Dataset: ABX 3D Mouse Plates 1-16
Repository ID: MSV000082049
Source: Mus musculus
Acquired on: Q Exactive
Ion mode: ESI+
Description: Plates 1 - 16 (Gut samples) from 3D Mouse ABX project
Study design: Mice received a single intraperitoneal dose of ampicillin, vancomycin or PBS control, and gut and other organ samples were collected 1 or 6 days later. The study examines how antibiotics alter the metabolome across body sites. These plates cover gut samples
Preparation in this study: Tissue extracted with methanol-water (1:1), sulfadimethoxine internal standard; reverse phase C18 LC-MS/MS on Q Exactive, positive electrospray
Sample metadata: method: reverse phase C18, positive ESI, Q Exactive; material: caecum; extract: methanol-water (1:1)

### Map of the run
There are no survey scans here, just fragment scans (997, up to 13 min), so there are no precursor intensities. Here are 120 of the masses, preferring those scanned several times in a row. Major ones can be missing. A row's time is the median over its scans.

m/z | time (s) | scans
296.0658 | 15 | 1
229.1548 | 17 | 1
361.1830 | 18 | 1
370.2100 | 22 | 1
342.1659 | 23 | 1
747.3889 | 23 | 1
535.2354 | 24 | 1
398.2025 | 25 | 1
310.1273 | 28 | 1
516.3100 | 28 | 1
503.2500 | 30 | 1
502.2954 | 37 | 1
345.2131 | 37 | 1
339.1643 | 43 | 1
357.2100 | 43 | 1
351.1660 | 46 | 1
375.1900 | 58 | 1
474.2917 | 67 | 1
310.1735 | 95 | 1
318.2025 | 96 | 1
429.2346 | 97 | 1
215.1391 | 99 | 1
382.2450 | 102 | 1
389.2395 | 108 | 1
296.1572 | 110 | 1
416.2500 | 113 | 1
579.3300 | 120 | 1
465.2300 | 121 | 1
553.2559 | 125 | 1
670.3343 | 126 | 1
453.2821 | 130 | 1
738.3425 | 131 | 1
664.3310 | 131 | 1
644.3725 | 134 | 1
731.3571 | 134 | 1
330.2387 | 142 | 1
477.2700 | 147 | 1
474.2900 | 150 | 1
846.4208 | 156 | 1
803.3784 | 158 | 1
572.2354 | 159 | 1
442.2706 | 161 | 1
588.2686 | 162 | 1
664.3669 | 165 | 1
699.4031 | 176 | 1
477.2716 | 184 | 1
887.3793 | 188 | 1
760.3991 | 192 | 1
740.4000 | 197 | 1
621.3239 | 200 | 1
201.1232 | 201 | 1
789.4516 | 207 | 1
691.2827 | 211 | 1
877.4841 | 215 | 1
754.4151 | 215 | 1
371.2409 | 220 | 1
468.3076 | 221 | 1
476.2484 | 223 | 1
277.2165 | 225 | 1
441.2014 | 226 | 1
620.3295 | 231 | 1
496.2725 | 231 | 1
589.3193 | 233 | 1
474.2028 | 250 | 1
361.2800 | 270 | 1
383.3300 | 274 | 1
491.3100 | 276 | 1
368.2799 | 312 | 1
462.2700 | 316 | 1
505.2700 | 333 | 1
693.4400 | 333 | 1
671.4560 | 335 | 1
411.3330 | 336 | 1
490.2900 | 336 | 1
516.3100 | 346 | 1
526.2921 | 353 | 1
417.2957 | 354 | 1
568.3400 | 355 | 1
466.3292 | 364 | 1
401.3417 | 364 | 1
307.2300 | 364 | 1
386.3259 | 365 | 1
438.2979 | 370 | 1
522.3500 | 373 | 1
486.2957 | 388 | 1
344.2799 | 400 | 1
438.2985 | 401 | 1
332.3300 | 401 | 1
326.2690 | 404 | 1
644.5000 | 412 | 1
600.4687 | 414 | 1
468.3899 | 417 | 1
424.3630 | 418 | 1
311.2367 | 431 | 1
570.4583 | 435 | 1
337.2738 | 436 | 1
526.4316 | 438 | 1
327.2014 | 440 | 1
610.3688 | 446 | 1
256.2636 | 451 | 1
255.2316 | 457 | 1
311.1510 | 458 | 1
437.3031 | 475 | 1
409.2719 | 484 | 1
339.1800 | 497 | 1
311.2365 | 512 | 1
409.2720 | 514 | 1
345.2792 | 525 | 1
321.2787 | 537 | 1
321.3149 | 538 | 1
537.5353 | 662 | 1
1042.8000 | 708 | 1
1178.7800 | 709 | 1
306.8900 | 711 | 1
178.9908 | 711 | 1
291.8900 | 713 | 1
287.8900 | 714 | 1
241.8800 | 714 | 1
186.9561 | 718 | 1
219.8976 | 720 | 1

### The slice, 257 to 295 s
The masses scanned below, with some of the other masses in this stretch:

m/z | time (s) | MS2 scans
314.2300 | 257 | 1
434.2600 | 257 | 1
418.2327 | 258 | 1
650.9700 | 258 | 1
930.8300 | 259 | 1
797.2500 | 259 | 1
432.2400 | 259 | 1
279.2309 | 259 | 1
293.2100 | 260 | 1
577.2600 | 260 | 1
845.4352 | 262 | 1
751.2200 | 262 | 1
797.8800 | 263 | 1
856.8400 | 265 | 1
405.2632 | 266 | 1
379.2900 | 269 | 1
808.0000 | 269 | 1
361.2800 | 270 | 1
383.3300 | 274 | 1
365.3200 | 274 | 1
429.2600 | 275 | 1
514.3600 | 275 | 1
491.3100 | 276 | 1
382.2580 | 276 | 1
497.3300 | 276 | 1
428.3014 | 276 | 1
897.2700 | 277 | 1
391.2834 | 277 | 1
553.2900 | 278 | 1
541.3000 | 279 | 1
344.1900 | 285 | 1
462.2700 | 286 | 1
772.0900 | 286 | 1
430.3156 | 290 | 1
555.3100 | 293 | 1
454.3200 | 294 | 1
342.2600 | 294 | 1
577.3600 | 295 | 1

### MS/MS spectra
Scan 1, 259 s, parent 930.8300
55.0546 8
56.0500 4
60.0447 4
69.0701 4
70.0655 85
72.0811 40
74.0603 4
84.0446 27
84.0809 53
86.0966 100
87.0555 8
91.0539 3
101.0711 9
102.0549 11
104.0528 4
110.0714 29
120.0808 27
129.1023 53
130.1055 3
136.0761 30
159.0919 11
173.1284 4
Small ions: 136.0761 C8H10NO+, 86.0966 C5H12N+, 84.0809 C5H10N+, 72.0811 C4H10N+, 70.0655 C4H8N+.

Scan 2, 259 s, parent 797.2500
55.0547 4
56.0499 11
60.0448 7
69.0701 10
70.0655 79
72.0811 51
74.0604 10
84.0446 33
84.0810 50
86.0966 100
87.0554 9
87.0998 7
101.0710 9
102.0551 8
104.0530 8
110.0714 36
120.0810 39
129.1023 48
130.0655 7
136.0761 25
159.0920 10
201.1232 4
Small ions: 120.0810 C8H10N+, 86.0966 C5H12N+, 84.0810 C5H10N+, 72.0811 C4H10N+, 70.0655 C4H8N+.

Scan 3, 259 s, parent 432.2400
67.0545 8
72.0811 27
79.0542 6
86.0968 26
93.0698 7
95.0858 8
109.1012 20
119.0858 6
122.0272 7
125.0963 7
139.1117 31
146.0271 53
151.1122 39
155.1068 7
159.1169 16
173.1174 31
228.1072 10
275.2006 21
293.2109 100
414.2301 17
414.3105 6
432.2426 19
Losses from the precursor: H2O to 414.2301. Tentative composition C21H38NO6S+. This scan alone may not settle the call. (p = 0.66)

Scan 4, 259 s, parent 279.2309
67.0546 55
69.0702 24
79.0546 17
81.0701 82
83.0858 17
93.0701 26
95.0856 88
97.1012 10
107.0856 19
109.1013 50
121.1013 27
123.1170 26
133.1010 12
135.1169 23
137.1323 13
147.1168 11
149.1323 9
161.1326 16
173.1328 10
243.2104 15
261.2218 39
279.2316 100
Assigned product ions: 109.1013 C8H13+, 95.0856 C7H11+, 81.0701 C6H9+, 67.0546 C5H7+. The ion is C18H31O2+. (p = 1.00) Likely class: Fatty Acyls.

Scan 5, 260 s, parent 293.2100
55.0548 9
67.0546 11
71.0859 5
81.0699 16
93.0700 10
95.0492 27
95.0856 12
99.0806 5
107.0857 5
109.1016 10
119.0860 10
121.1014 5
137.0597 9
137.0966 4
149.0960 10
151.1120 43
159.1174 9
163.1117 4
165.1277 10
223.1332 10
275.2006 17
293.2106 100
The ion is C18H29O3+. (p = 1.00)

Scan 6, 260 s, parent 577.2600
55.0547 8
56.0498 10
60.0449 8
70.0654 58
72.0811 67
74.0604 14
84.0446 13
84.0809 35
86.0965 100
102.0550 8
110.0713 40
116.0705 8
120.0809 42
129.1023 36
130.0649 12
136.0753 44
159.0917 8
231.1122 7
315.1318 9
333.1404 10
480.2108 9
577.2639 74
Small ions: 120.0809 C8H10N+, 110.0713 C5H8N3+, 86.0965 C5H12N+, 72.0811 C4H10N+, 70.0654 C4H8N+.

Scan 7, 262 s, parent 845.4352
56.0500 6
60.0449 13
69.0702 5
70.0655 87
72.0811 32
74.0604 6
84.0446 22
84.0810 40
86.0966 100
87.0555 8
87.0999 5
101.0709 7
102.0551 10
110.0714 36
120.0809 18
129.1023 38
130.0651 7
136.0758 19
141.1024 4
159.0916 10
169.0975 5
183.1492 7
Small ions: 110.0714 C5H8N3+, 86.0966 C5H12N+, 84.0810 C5H10N+, 72.0811 C4H10N+, 70.0655 C4H8N+.

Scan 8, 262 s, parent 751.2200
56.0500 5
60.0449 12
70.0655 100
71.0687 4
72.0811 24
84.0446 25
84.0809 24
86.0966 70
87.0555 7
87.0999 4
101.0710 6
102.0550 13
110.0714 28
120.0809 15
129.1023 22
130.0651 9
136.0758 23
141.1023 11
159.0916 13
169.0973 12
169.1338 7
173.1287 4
Small ions: 110.0714 C5H8N3+, 86.0966 C5H12N+, 84.0809 C5H10N+, 84.0446 C4H6NO+, 70.0655 C4H8N+. Formula candidates: C21H43N4O25+ 0.09.

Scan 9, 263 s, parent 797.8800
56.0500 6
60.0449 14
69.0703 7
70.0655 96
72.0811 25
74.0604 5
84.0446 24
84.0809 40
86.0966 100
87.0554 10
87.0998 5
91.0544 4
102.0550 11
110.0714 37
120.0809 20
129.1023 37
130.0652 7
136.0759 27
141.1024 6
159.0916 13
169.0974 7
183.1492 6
Small ions: 136.0759 C8H10NO+, 110.0714 C5H8N3+, 86.0966 C5H12N+, 84.0809 C5H10N+, 70.0655 C4H8N+.

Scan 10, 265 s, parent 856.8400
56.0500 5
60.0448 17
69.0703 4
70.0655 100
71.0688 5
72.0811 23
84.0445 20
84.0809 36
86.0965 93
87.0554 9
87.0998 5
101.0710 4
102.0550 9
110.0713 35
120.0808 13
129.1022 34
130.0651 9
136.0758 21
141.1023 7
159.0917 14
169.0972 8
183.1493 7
Small ions: 110.0713 C5H8N3+, 86.0965 C5H12N+, 84.0809 C5H10N+, 72.0811 C4H10N+, 70.0655 C4H8N+.

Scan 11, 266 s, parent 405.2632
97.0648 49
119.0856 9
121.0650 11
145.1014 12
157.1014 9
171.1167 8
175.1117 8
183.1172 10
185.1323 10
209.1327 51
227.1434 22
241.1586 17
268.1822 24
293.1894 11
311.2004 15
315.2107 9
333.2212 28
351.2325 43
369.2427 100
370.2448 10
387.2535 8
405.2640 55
Losses from the precursor: 2 H2O to 369.2427, 3 H2O to 351.2325. Tentatively 7alpha,12alpha-dihydroxy-3-oxochol-4-en-24-oate, CC(CCC(=O)O)C1CCC2C3C(O)CC4=CC(=O)CCC4(C)C3CC(O)C12C or a related isomer (C24H36O5, [M+H]+). (p = 0.51). Likely class: Steroids and steroid derivatives.
Chance of each structure for C24H36O5 [M+H]+: 7alpha,12alpha-dihydroxy-3-oxochol-4-en-24-oate, CC(CCC(=O)O)C1CCC2C3C(O)CC4=CC(=O)CCC4(C)C3CC(O)C12C 0.36; 3alpha,12alpha-Dihydroxy-6-oxo-5beta-chol-7-en-24-oic Acid, CC(CCC(=O)O)C1CCC2C3=CC(=O)C4CC(O)CCC4(C)C3CC(O)C21C 0.12; something else 0.52

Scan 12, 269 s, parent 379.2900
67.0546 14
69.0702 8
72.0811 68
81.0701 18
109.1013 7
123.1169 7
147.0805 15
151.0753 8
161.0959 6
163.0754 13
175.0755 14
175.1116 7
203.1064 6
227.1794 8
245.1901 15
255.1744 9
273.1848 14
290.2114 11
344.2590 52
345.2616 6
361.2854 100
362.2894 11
Small ions: 123.1169 C9H15+, 81.0701 C6H9+, 72.0811 C4H10N+, 69.0702 C5H9+, 67.0546 C5H7+.

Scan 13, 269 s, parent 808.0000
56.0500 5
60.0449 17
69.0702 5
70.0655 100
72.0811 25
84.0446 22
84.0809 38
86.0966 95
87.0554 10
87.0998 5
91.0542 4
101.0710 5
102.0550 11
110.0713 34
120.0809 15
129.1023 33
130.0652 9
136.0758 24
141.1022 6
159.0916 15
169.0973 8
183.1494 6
Small ions: 110.0713 C5H8N3+, 86.0966 C5H12N+, 84.0809 C5H10N+, 72.0811 C4H10N+, 70.0655 C4H8N+.

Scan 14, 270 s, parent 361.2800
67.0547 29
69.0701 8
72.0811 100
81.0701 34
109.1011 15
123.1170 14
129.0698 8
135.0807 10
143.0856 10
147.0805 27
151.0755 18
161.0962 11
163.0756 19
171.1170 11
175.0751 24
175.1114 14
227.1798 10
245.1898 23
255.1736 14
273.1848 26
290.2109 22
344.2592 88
Small ions: 123.1170 C9H15+, 109.1011 C8H13+, 81.0701 C6H9+, 72.0811 C4H10N+, 67.0547 C5H7+.

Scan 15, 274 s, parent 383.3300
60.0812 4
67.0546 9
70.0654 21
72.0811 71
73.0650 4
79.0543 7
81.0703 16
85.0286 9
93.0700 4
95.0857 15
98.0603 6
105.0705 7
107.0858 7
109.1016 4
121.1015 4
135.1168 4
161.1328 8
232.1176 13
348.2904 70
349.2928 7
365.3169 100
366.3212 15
Small ions: 95.0857 C7H11+, 81.0703 C6H9+, 72.0811 C4H10N+, 70.0654 C4H8N+, 67.0546 C5H7+.

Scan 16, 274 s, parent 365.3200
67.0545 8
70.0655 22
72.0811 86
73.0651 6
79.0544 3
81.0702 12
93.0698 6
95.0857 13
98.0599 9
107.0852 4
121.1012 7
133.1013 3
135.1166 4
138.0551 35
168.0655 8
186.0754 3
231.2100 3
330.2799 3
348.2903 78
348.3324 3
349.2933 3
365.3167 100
Small ions: 138.0551 C7H8NO2+, 95.0857 C7H11+, 81.0702 C6H9+, 72.0811 C4H10N+, 70.0655 C4H8N+.

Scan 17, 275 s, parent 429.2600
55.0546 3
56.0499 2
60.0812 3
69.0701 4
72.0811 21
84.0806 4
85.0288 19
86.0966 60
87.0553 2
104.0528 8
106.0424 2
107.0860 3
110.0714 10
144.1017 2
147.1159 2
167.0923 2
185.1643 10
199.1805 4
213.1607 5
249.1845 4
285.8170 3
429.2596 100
Small ions: 110.0714 C5H8N3+, 86.0966 C5H12N+, 85.0288 C4H5O2+, 72.0811 C4H10N+, 69.0701 C5H9+. Formula candidates: C21H37N2O7+ 0.21.

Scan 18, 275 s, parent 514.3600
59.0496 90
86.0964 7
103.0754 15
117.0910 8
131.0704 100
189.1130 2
Assigned product ions: 131.0704 C6H11O3+, 117.0910 C6H13O2+, 103.0754 C5H11O2+, 59.0496 C3H7O+. C24H52NO10+; most likely C24H48O10 as [M+NH4]+. No structure assigned. (p = 0.98).
Chance of each structure for C24H48O10 [M+NH4]+: CC(O)COC(C)COC(C)COC(C)COC(C)COC(C)COC(C)COC(C)C(=O)O (in silico) 0.16; CC(O)COC(C)COC(C)COC(C)C(=O)OC(C)COC(C)COC(C)COC(C)CO 0.08; CC(O)COC(C)COC(C)COC(C)COC(C)COC(C)COC(C)COCCC(=O)O 0.04; something else 0.72

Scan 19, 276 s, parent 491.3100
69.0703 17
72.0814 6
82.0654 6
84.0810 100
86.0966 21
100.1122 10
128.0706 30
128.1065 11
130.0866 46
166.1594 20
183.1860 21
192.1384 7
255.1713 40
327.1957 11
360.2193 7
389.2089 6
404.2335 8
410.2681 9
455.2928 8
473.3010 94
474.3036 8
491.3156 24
Losses from the precursor: H2O to 473.3010. Tentative composition C27H43N2O6+. (p = 0.77)

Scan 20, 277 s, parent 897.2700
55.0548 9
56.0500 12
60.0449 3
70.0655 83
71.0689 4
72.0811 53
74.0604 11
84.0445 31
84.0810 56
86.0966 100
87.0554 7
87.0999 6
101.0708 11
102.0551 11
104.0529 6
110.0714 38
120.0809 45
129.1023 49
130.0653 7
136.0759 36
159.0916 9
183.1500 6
Small ions: 120.0809 C8H10N+, 86.0966 C5H12N+, 84.0810 C5H10N+, 72.0811 C4H10N+, 70.0655 C4H8N+.

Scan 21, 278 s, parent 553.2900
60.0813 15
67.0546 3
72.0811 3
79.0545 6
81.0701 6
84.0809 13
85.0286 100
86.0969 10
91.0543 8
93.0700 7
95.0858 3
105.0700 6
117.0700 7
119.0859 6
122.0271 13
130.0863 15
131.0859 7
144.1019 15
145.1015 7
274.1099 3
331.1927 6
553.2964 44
Small ions: 144.1019 C7H14NO2+, 130.0863 C6H12NO2+, 85.0286 C4H5O2+, 84.0809 C5H10N+, 60.0813 C3H10N+. Formula candidates: C31H41N2O7+ 0.30.

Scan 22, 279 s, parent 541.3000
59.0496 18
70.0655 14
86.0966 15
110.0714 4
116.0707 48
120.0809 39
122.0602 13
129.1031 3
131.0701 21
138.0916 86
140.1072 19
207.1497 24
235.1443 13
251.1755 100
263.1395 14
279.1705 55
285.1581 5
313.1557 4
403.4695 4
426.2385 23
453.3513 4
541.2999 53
C29H41N4O6+; most likely C29H40N4O6 as [M+H]+. No structure assigned. (p = 0.74)

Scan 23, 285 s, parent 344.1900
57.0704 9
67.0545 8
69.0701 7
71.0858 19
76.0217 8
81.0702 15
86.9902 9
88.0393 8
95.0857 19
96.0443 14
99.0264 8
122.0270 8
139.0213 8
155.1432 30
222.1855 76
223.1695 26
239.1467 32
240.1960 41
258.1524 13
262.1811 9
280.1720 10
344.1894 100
Assigned product ions: 240.1960 C14H26NO2+, 239.1467 C14H23OS+, 222.1855 C14H24NO+, 155.1432 C10H19O+. C17H30NO4S+; most likely C17H29NO4S as [M+H]+. No structure assigned. (p = 0.77) Likely class: Carboxylic acids and derivatives.

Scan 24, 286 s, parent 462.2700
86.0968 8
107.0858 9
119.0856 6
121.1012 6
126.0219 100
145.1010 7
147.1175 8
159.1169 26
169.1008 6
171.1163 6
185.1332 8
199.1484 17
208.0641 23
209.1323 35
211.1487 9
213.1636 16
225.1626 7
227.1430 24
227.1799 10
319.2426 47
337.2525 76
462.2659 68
Peaks explained: 337.2525 C24H33O+, 319.2426 C24H31+, 227.1430 C16H19O+, 209.1323 C16H17+, 159.1169 C12H15+, 126.0219 C2H8NO3S+. Tentative composition C26H40NO4S+. (p = 0.64)

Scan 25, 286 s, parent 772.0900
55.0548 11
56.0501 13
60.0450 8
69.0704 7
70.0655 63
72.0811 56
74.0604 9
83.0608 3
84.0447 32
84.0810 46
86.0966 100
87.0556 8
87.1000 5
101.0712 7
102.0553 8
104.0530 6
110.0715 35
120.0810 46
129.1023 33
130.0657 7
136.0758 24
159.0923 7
Small ions: 120.0810 C8H10N+, 86.0966 C5H12N+, 84.0810 C5H10N+, 72.0811 C4H10N+, 70.0655 C4H8N+.

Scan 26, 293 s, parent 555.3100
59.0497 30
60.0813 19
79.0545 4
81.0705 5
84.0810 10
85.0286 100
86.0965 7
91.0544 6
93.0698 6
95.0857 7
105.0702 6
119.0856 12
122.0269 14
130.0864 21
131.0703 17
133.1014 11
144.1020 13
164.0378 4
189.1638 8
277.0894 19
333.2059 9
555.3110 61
Small ions: 131.0703 C6H11O3+, 130.0864 C6H12NO2+, 85.0286 C4H5O2+, 60.0813 C3H10N+, 59.0497 C3H7O+. Formula candidates: C28H47N2O7S+ 0.48.

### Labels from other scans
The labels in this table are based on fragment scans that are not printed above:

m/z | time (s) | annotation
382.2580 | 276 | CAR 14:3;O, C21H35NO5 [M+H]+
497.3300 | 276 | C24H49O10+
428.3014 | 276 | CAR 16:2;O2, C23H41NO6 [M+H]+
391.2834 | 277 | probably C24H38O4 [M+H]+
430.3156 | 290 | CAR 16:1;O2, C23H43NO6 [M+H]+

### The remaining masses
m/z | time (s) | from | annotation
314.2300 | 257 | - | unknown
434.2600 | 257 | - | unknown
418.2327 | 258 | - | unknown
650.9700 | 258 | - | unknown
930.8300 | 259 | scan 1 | unknown
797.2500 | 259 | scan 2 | unknown
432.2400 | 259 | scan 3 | tentatively C21H38NO6S+
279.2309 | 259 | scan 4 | C18H31O2+
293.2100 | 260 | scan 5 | C18H29O3+
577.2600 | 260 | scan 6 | unknown
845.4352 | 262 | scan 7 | unknown
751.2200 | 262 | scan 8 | unknown
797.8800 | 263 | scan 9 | unknown
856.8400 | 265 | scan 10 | unknown
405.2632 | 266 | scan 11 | tentatively 7alpha,12alpha-dihydroxy-3-oxochol-4-en-24-oate or an isomer, C24H36O5 [M+H]+
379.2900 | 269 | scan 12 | unknown
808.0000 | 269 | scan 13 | unknown
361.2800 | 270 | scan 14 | unknown
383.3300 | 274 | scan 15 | unknown
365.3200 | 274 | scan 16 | unknown
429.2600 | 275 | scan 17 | unknown
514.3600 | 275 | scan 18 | probably C24H48O10 [M+NH4]+
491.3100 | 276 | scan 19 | tentatively C27H43N2O6+
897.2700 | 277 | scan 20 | unknown
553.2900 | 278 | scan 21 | unknown
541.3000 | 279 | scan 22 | probably C29H40N4O6 [M+H]+
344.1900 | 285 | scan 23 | probably C17H29NO4S [M+H]+
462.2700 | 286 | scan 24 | tentatively C26H40NO4S+
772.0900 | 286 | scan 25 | unknown
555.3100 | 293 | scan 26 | unknown
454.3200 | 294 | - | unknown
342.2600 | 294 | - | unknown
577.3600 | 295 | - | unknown